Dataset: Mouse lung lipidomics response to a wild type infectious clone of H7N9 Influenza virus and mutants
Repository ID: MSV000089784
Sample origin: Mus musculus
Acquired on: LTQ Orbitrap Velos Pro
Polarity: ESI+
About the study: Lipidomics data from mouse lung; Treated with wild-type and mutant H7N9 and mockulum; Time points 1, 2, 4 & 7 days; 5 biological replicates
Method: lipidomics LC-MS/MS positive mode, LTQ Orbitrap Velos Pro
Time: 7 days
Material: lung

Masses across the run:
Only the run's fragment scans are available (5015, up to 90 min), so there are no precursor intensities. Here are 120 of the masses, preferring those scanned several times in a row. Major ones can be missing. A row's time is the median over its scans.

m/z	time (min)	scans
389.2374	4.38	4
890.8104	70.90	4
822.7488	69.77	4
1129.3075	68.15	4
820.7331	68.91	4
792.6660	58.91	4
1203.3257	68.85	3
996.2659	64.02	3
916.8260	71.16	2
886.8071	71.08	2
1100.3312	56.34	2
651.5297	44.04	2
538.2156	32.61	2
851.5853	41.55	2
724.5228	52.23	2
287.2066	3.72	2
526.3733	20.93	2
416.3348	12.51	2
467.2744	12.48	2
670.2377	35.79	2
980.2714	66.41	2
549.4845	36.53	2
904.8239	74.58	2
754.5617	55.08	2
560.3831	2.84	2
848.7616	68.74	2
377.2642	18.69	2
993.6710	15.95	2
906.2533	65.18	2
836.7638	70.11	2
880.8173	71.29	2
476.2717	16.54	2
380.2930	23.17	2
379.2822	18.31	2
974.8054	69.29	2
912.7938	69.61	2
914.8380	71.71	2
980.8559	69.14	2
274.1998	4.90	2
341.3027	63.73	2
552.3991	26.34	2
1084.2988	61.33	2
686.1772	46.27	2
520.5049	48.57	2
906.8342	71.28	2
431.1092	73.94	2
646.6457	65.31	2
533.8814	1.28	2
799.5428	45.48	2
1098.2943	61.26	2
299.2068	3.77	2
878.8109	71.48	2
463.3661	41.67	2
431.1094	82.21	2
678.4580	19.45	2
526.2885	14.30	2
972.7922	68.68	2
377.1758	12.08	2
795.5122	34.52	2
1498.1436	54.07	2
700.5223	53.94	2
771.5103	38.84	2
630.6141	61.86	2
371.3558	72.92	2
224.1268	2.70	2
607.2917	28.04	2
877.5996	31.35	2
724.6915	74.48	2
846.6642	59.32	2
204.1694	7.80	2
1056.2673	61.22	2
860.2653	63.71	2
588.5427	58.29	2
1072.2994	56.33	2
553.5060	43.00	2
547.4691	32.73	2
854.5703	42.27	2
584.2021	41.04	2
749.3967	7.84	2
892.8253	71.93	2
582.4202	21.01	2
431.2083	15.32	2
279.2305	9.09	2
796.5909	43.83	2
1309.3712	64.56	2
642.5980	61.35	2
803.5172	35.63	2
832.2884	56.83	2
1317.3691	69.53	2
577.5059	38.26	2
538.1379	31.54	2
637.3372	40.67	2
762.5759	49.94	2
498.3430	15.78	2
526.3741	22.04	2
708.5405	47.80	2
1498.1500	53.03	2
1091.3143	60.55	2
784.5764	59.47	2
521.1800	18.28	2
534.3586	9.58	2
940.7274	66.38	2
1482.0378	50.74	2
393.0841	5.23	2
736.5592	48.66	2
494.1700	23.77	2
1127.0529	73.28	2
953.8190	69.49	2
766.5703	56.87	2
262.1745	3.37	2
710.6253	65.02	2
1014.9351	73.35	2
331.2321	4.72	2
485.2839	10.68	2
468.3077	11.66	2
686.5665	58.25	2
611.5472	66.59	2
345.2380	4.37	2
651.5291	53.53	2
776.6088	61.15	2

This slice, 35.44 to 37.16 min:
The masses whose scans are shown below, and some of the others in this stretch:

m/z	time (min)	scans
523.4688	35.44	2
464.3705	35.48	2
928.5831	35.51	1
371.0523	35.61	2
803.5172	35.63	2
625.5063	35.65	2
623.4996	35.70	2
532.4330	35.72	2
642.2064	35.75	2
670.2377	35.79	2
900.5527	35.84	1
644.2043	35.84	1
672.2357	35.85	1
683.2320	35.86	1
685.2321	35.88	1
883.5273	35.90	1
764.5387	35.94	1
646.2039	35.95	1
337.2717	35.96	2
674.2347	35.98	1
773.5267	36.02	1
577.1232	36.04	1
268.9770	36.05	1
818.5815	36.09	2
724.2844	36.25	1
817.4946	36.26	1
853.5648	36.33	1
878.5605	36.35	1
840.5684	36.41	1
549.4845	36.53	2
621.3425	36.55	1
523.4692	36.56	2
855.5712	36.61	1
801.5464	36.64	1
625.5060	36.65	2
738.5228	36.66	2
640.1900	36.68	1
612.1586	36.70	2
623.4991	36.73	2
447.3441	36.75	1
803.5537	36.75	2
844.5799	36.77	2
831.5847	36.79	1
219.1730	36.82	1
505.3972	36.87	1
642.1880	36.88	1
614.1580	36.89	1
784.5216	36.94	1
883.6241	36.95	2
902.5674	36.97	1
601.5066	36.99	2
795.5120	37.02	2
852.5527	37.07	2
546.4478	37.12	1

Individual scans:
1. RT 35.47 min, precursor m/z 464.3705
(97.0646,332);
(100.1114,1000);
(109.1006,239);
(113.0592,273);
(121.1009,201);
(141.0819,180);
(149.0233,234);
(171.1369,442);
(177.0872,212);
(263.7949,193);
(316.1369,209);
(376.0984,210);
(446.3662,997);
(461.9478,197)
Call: Low-mass fragments fit 121.1009 C9H13+, 113.0592 C6H9O2+, 109.1006 C8H13+, 100.1114 C6H14N+, 97.0646 C6H9O+.

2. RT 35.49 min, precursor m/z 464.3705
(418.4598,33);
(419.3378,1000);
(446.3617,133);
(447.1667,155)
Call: Best ion formula, uncertain: C28H50NO4+. (p = 0.72).
Fragment ions:
  446.3617 C28H48NO3+
  419.3378 C26H45NO3+•

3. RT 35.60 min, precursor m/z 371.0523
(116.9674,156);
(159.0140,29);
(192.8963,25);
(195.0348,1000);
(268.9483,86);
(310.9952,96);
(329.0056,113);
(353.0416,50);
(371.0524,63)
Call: Reads as metal adduct ion. (p = 0.78)

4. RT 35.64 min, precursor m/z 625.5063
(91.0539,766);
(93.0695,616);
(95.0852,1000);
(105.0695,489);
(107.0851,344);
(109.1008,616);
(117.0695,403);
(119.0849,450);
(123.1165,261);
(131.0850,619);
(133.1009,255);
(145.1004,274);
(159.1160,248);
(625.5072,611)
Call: Best ion formula, uncertain: C41H67O4+.

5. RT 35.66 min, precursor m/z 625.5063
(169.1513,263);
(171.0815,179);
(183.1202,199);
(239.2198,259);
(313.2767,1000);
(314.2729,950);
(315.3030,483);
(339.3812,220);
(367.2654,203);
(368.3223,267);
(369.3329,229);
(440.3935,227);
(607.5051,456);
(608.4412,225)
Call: Best ion formula, uncertain: C41H67O4+. The selected precursor is its M+2 isotope peak.

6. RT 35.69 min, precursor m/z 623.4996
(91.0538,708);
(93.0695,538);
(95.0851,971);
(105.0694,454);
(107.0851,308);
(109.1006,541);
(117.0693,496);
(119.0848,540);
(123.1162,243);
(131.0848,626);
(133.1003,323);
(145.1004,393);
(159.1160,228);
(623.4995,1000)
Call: C41H67O4+; most likely C41H68O5 as [M+H-H2O]+. No structure assigned. (p = 0.96). Class: Glycerolipids.
Fragment ions:
  623.4995 precursor
  159.1160 C12H15+
  145.1004 C11H13+
  133.1003 C10H13+
  131.0848 C10H11+
  123.1162 C9H15+
  119.0848 C9H11+
  117.0693 C9H9+
  109.1006 C8H13+
  107.0851 C8H11+
  105.0694 C8H9+
  95.0851 C7H11+
  93.0695 C7H9+
  91.0538 C7H7+

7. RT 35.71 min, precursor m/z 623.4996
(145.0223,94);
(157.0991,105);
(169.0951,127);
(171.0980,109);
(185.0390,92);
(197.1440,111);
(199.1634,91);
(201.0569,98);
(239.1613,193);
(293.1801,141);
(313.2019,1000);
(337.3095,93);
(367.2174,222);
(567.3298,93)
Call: The ion is C41H67O4+. A better scan would help confirm this. Much of the strong signal is not assigned to this ion.

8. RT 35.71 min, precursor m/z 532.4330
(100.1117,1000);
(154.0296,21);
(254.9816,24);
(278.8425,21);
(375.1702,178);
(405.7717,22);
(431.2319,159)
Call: Low-mass fragments fit 100.1117 C6H14N+. Formula candidates: C33H58NO4+, score 0.13.

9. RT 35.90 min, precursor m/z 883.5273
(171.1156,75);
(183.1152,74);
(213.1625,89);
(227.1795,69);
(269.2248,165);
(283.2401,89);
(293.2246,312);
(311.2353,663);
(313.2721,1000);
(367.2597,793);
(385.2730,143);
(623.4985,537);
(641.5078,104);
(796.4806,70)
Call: Lipid PI 38:6 (C47H79O13P, [M+H]+); chains and positions are not fixed. (p = 0.95).
Fragment ions:
  385.2730 C25H37O3+
  313.2721 C19H37O3+
  311.2353 C22H31O+
  293.2246 C22H29+
  283.2401 C21H31+
  269.2248 C20H29+
  213.1625 C16H21+
  183.1152 C14H15+
  171.1156 C13H15+

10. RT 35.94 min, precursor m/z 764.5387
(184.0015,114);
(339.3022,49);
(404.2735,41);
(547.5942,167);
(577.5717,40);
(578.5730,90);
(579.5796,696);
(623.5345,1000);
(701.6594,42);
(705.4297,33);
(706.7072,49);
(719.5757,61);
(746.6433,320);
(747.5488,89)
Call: Best ion formula, uncertain: C40H79NO10P+.

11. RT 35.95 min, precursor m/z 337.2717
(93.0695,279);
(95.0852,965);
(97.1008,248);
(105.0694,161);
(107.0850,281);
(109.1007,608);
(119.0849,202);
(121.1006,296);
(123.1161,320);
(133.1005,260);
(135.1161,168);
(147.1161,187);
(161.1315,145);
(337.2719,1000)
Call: Probably MG 18:2, C21H38O4, as [M+H-H2O]+. (p = 0.72).
Fragment ions:
  337.2719 precursor
  161.1315 C12H17+
  147.1161 C11H15+
  135.1161 C10H15+
  133.1005 C10H13+
  123.1161 C9H15+
  121.1006 C9H13+
  119.0849 C9H11+
  109.1007 C8H13+
  107.0850 C8H11+
  105.0694 C8H9+
  97.1008 C7H13+
  95.0852 C7H11+
  93.0695 C7H9+

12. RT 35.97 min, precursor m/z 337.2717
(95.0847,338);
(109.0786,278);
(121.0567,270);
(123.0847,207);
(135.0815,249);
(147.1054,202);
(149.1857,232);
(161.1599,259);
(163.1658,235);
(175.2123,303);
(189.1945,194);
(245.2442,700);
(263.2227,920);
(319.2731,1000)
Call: Best ion formula, uncertain: C21H37O3+. Much of the strong signal is not assigned to this ion.

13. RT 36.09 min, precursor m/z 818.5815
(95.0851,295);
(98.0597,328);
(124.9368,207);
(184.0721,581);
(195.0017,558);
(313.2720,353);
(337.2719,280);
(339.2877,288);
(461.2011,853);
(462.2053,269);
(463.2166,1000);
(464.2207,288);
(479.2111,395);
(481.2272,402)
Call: Low-mass fragments fit 98.0597 C5H8NO+, 95.0851 C7H11+.

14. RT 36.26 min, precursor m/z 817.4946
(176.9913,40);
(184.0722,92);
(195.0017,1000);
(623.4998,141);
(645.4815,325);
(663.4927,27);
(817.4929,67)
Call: Best ion formula, uncertain: C44H75NaO10P+.
Fragment ions:
  817.4929 precursor
  195.0017 C3H9NaO6P+

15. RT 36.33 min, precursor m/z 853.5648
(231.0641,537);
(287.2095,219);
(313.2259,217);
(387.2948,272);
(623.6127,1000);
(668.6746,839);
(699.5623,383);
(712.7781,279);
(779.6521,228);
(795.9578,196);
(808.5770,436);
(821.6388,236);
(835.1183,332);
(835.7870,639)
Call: Best ion formula, uncertain: C46H82N2O10P+.

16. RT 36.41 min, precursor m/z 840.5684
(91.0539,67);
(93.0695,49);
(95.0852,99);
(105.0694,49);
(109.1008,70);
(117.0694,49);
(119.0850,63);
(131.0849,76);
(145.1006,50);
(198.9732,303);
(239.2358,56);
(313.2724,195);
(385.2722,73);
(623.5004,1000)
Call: Best ion formula, uncertain: C46H83NO10P+. (p = 0.66).
Fragment ions:
  385.2722 C25H37O3+
  313.2724 C19H37O3+
  239.2358 C16H31O+
  145.1006 C11H13+
  131.0849 C10H11+
  119.0850 C9H11+
  117.0694 C9H9+
  109.1008 C8H13+
  105.0694 C8H9+
  95.0852 C7H11+
  93.0695 C7H9+
  91.0539 C7H7+

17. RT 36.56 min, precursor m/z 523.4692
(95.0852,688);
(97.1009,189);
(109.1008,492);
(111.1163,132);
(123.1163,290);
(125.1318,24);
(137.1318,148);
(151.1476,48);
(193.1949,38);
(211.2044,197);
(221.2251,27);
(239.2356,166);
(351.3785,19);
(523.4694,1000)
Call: Best ion formula, uncertain: C33H63O4+.
Fragment ions:
  523.4694 precursor
  239.2356 C16H31O+
  211.2044 C14H27O+
  193.1949 C14H25+
  151.1476 C11H19+
  137.1318 C10H17+
  123.1163 C9H15+
  111.1163 C8H15+
  109.1008 C8H13+
  97.1009 C7H13+
  95.0852 C7H11+

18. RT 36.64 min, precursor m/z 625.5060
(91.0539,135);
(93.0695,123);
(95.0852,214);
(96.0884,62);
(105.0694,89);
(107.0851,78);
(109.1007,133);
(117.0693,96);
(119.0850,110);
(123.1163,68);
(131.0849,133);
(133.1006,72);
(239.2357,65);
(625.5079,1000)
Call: Low-mass fragments fit 133.1006 C10H13+, 131.0849 C10H11+, 123.1163 C9H15+, 119.0850 C9H11+, 117.0693 C9H9+, 109.1007 C8H13+, 107.0851 C8H11+, 105.0694 C8H9+, 95.0852 C7H11+, 93.0695 C7H9+, 91.0539 C7H7+. Often a marker: 91.0539 (benzyl or tropylium); isomers are possible.

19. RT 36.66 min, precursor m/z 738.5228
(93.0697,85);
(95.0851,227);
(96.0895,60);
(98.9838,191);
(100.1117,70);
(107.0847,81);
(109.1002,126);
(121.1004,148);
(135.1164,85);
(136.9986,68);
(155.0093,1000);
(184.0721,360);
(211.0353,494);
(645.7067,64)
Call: Formula candidates: C38H77NO10P+, score 0.75. The first would be C38H76NO10P as [M+H]+. Assuming C38H77NO10P+: peaks explained: 211.0353 C6H12O6P+, 184.0721 C5H15NO4P+, 155.0093 C3H8O5P+, 136.9986 C3H6O4P+, 135.1164 C10H15+, 121.1004 C9H13+, 109.1002 C8H13+, 107.0847 C8H11+, 100.1117 C6H14N+, 98.9838 H4O4P+, 95.0851 C7H11+, 93.0697 C7H9+.

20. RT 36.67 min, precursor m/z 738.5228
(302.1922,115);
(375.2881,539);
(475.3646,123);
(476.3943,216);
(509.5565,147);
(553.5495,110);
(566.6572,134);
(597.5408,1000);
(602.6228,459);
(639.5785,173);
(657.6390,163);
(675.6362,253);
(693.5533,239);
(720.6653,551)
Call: Best ion formula, uncertain: C38H77NO10P+.

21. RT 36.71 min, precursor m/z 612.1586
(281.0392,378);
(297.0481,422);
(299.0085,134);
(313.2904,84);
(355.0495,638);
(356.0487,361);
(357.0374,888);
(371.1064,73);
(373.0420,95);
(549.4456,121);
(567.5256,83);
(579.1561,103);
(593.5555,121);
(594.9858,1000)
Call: Reads as siloxane background ion. A better scan would help confirm this. (p = 0.93)

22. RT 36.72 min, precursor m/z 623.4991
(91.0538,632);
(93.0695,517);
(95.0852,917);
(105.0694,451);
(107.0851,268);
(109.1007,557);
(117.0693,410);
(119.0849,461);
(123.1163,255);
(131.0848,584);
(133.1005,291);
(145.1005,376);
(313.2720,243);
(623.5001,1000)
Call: C41H67O4+; most likely C41H68O5 as [M+H-H2O]+. No structure assigned. (p = 0.96). Class: Glycerolipids.
Fragment ions:
  623.5001 precursor
  313.2720 C19H37O3+
  145.1005 C11H13+
  133.1005 C10H13+
  131.0848 C10H11+
  123.1163 C9H15+
  119.0849 C9H11+
  117.0693 C9H9+
  109.1007 C8H13+
  107.0851 C8H11+
  105.0694 C8H9+
  95.0852 C7H11+
  93.0695 C7H9+
  91.0538 C7H7+

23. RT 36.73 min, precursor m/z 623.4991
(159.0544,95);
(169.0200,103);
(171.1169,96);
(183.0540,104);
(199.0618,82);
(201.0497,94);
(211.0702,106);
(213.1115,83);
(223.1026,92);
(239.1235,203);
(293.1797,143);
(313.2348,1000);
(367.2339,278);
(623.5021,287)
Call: C41H67O4+; most likely C41H68O5 as [M+H-H2O]+. No structure assigned. (p = 0.90). Class: Glycerolipids. A better scan would help confirm this.
Fragment ions:
  623.5021 precursor
  313.2348 C18H33O4+
  213.1115 C11H17O4+
  171.1169 C13H15+

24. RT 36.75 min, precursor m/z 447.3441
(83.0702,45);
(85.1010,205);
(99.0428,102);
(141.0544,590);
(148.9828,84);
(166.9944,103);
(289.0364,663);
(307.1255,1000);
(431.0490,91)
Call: Low-mass fragments fit 141.0544 C7H9O3+, 85.1010 C6H13+.

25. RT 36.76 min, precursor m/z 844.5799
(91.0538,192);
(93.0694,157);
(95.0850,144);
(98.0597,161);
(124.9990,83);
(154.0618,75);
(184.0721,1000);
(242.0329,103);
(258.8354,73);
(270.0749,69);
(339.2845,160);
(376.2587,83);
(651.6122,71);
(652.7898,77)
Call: Best ion formula, uncertain: C49H83NO8P+. (p = 0.76). Class: Glycerophospholipids.
Fragment ions:
  376.2587 C19H39NO4P+
  270.0749 C15H12NO4+
  242.0329 C10H11O5P+•
  184.0721 C5H15NO4P+
  154.0618 C4H13NO3P+
  124.9990 C2H6O4P+
  98.0597 C5H8NO+
  95.0850 C7H11+
  93.0694 C7H9+
  91.0538 C7H7+

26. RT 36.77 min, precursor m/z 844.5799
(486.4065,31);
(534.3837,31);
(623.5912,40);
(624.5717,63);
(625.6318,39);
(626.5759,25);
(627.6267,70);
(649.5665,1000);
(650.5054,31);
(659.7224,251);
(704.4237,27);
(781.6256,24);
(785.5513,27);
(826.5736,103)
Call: Best ion formula, uncertain: C49H83NO8P+.
Fragment ions:
  826.5736 C49H81NO7P+

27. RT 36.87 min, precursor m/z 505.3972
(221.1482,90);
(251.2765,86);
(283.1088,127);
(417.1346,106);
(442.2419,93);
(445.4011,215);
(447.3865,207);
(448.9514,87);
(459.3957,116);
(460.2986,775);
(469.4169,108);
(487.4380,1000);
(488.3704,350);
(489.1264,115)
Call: Best ion formula, uncertain: C30H53N2O4+. Much of the strong signal is not assigned to this ion.

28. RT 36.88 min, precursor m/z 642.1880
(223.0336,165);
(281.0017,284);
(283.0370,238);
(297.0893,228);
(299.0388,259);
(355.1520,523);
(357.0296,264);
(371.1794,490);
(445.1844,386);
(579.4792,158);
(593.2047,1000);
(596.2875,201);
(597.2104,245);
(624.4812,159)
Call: Formula candidates: C26H38NNaO14P+, score 0.08.

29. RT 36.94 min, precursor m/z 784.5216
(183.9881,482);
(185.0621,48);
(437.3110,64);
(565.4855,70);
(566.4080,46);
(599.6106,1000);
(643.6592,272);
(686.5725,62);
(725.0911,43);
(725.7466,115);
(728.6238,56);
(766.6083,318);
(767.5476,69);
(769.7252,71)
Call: Best ion formula, uncertain: C48H70N3O6+. This ion alone may not settle the call. Much of the strong signal is not assigned to this ion.

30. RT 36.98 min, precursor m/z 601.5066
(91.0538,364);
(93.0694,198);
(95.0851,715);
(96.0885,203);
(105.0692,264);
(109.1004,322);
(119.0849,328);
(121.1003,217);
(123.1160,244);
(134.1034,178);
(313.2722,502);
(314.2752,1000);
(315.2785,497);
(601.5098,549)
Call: Low-mass fragments fit 123.1160 C9H15+, 121.1003 C9H13+, 119.0849 C9H11+, 109.1004 C8H13+, 105.0692 C8H9+, 95.0851 C7H11+, 93.0694 C7H9+, 91.0538 C7H7+. Often a marker: 91.0538 (benzyl or tropylium); isomers are possible.

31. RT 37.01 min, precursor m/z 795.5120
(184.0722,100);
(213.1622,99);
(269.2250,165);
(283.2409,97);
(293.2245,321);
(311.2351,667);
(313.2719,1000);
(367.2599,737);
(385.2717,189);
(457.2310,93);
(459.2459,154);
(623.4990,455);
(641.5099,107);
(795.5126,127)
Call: C44H76O10P+; most likely C44H77O11P as [M+H-H2O]+. No structure assigned. (p = 0.96). Class: Glycerophospholipids.
Fragment ions:
  795.5126 precursor
  457.2310 C23H38O7P+
  385.2717 C25H37O3+
  313.2719 C19H37O3+
  311.2351 C22H31O+
  293.2245 C22H29+
  283.2409 C21H31+
  269.2250 C20H29+
  213.1622 C16H21+

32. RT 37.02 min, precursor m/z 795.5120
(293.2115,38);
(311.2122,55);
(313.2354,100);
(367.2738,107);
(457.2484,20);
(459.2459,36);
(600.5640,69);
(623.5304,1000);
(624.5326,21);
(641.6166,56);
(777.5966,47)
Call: C44H76O10P+; most likely C44H77O11P as [M+H-H2O]+. No structure assigned. (p = 0.90). Class: Glycerophospholipids. A better scan would help confirm this.
Fragment ions:
  313.2354 C18H33O4+

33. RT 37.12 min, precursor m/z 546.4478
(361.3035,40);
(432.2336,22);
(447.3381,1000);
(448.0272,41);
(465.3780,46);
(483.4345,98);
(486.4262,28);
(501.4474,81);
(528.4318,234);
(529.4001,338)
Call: Best ion formula, uncertain: C34H60NO4+.

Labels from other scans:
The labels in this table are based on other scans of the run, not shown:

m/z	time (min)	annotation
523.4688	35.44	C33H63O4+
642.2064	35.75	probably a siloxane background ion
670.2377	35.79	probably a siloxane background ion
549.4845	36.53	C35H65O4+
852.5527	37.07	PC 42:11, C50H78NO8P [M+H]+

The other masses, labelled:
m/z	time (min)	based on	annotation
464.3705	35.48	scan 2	tentatively C28H50NO4+
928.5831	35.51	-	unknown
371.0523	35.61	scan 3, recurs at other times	probably a metal adduct ion (perhaps background, or a peak's tail)
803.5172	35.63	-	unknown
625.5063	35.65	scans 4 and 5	perhaps an isotope peak of C41H67O4+
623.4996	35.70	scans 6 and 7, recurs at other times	probably C41H68O5 [M+H-H2O]+ (perhaps background, or a peak's tail)
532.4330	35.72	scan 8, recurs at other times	unknown (perhaps background, or a peak's tail)
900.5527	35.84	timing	probably [M+NH4]+ of the molecule that gives 883.5273 (PI 38:6)
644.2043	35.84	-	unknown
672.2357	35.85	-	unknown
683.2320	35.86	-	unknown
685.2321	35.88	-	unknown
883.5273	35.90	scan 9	PI 38:6, C47H79O13P [M+H]+
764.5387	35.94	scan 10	tentatively C40H79NO10P+
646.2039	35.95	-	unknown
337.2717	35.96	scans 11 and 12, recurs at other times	likely MG 18:2, C21H38O4 [M+H-H2O]+ (perhaps background, or a peak's tail)
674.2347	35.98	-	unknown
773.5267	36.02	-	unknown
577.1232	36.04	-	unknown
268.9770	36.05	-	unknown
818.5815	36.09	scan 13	unknown
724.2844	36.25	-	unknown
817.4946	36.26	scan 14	tentatively C44H75NaO10P+
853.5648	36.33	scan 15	tentatively C46H82N2O10P+
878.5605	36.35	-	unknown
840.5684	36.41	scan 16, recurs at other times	tentatively C46H83NO10P+ (perhaps background, or a peak's tail)
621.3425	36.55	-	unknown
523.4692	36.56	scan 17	tentatively C33H63O4+
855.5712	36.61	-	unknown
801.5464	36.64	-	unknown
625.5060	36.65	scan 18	unknown
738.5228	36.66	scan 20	tentatively C38H77NO10P+
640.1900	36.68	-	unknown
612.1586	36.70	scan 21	probably a siloxane background ion
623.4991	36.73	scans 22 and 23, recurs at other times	probably C41H68O5 [M+H-H2O]+ (perhaps background, or a peak's tail)
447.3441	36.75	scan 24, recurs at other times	unknown (perhaps background, or a peak's tail)
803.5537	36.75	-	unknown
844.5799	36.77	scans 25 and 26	tentatively C49H83NO8P+
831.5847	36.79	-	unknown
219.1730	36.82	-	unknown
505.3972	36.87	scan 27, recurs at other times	tentatively C30H53N2O4+ (the spectrum may be mixed) (perhaps background, or a peak's tail)
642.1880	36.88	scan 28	unknown
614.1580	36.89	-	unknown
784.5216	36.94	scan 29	tentatively C48H70N3O6+ (the spectrum may be mixed)
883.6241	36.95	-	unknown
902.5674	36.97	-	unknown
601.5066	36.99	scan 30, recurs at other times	unknown (perhaps background, or a peak's tail)
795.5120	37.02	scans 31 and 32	probably C44H77O11P [M+H-H2O]+
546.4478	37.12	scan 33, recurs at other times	tentatively C34H60NO4+ (perhaps background, or a peak's tail)

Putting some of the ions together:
- At 35.90 min, 2 masses probably come from one molecule, PI 38:6 (C47H79O13P): 883.5273 [M+H]+ and 900.5527 [M+NH4]+.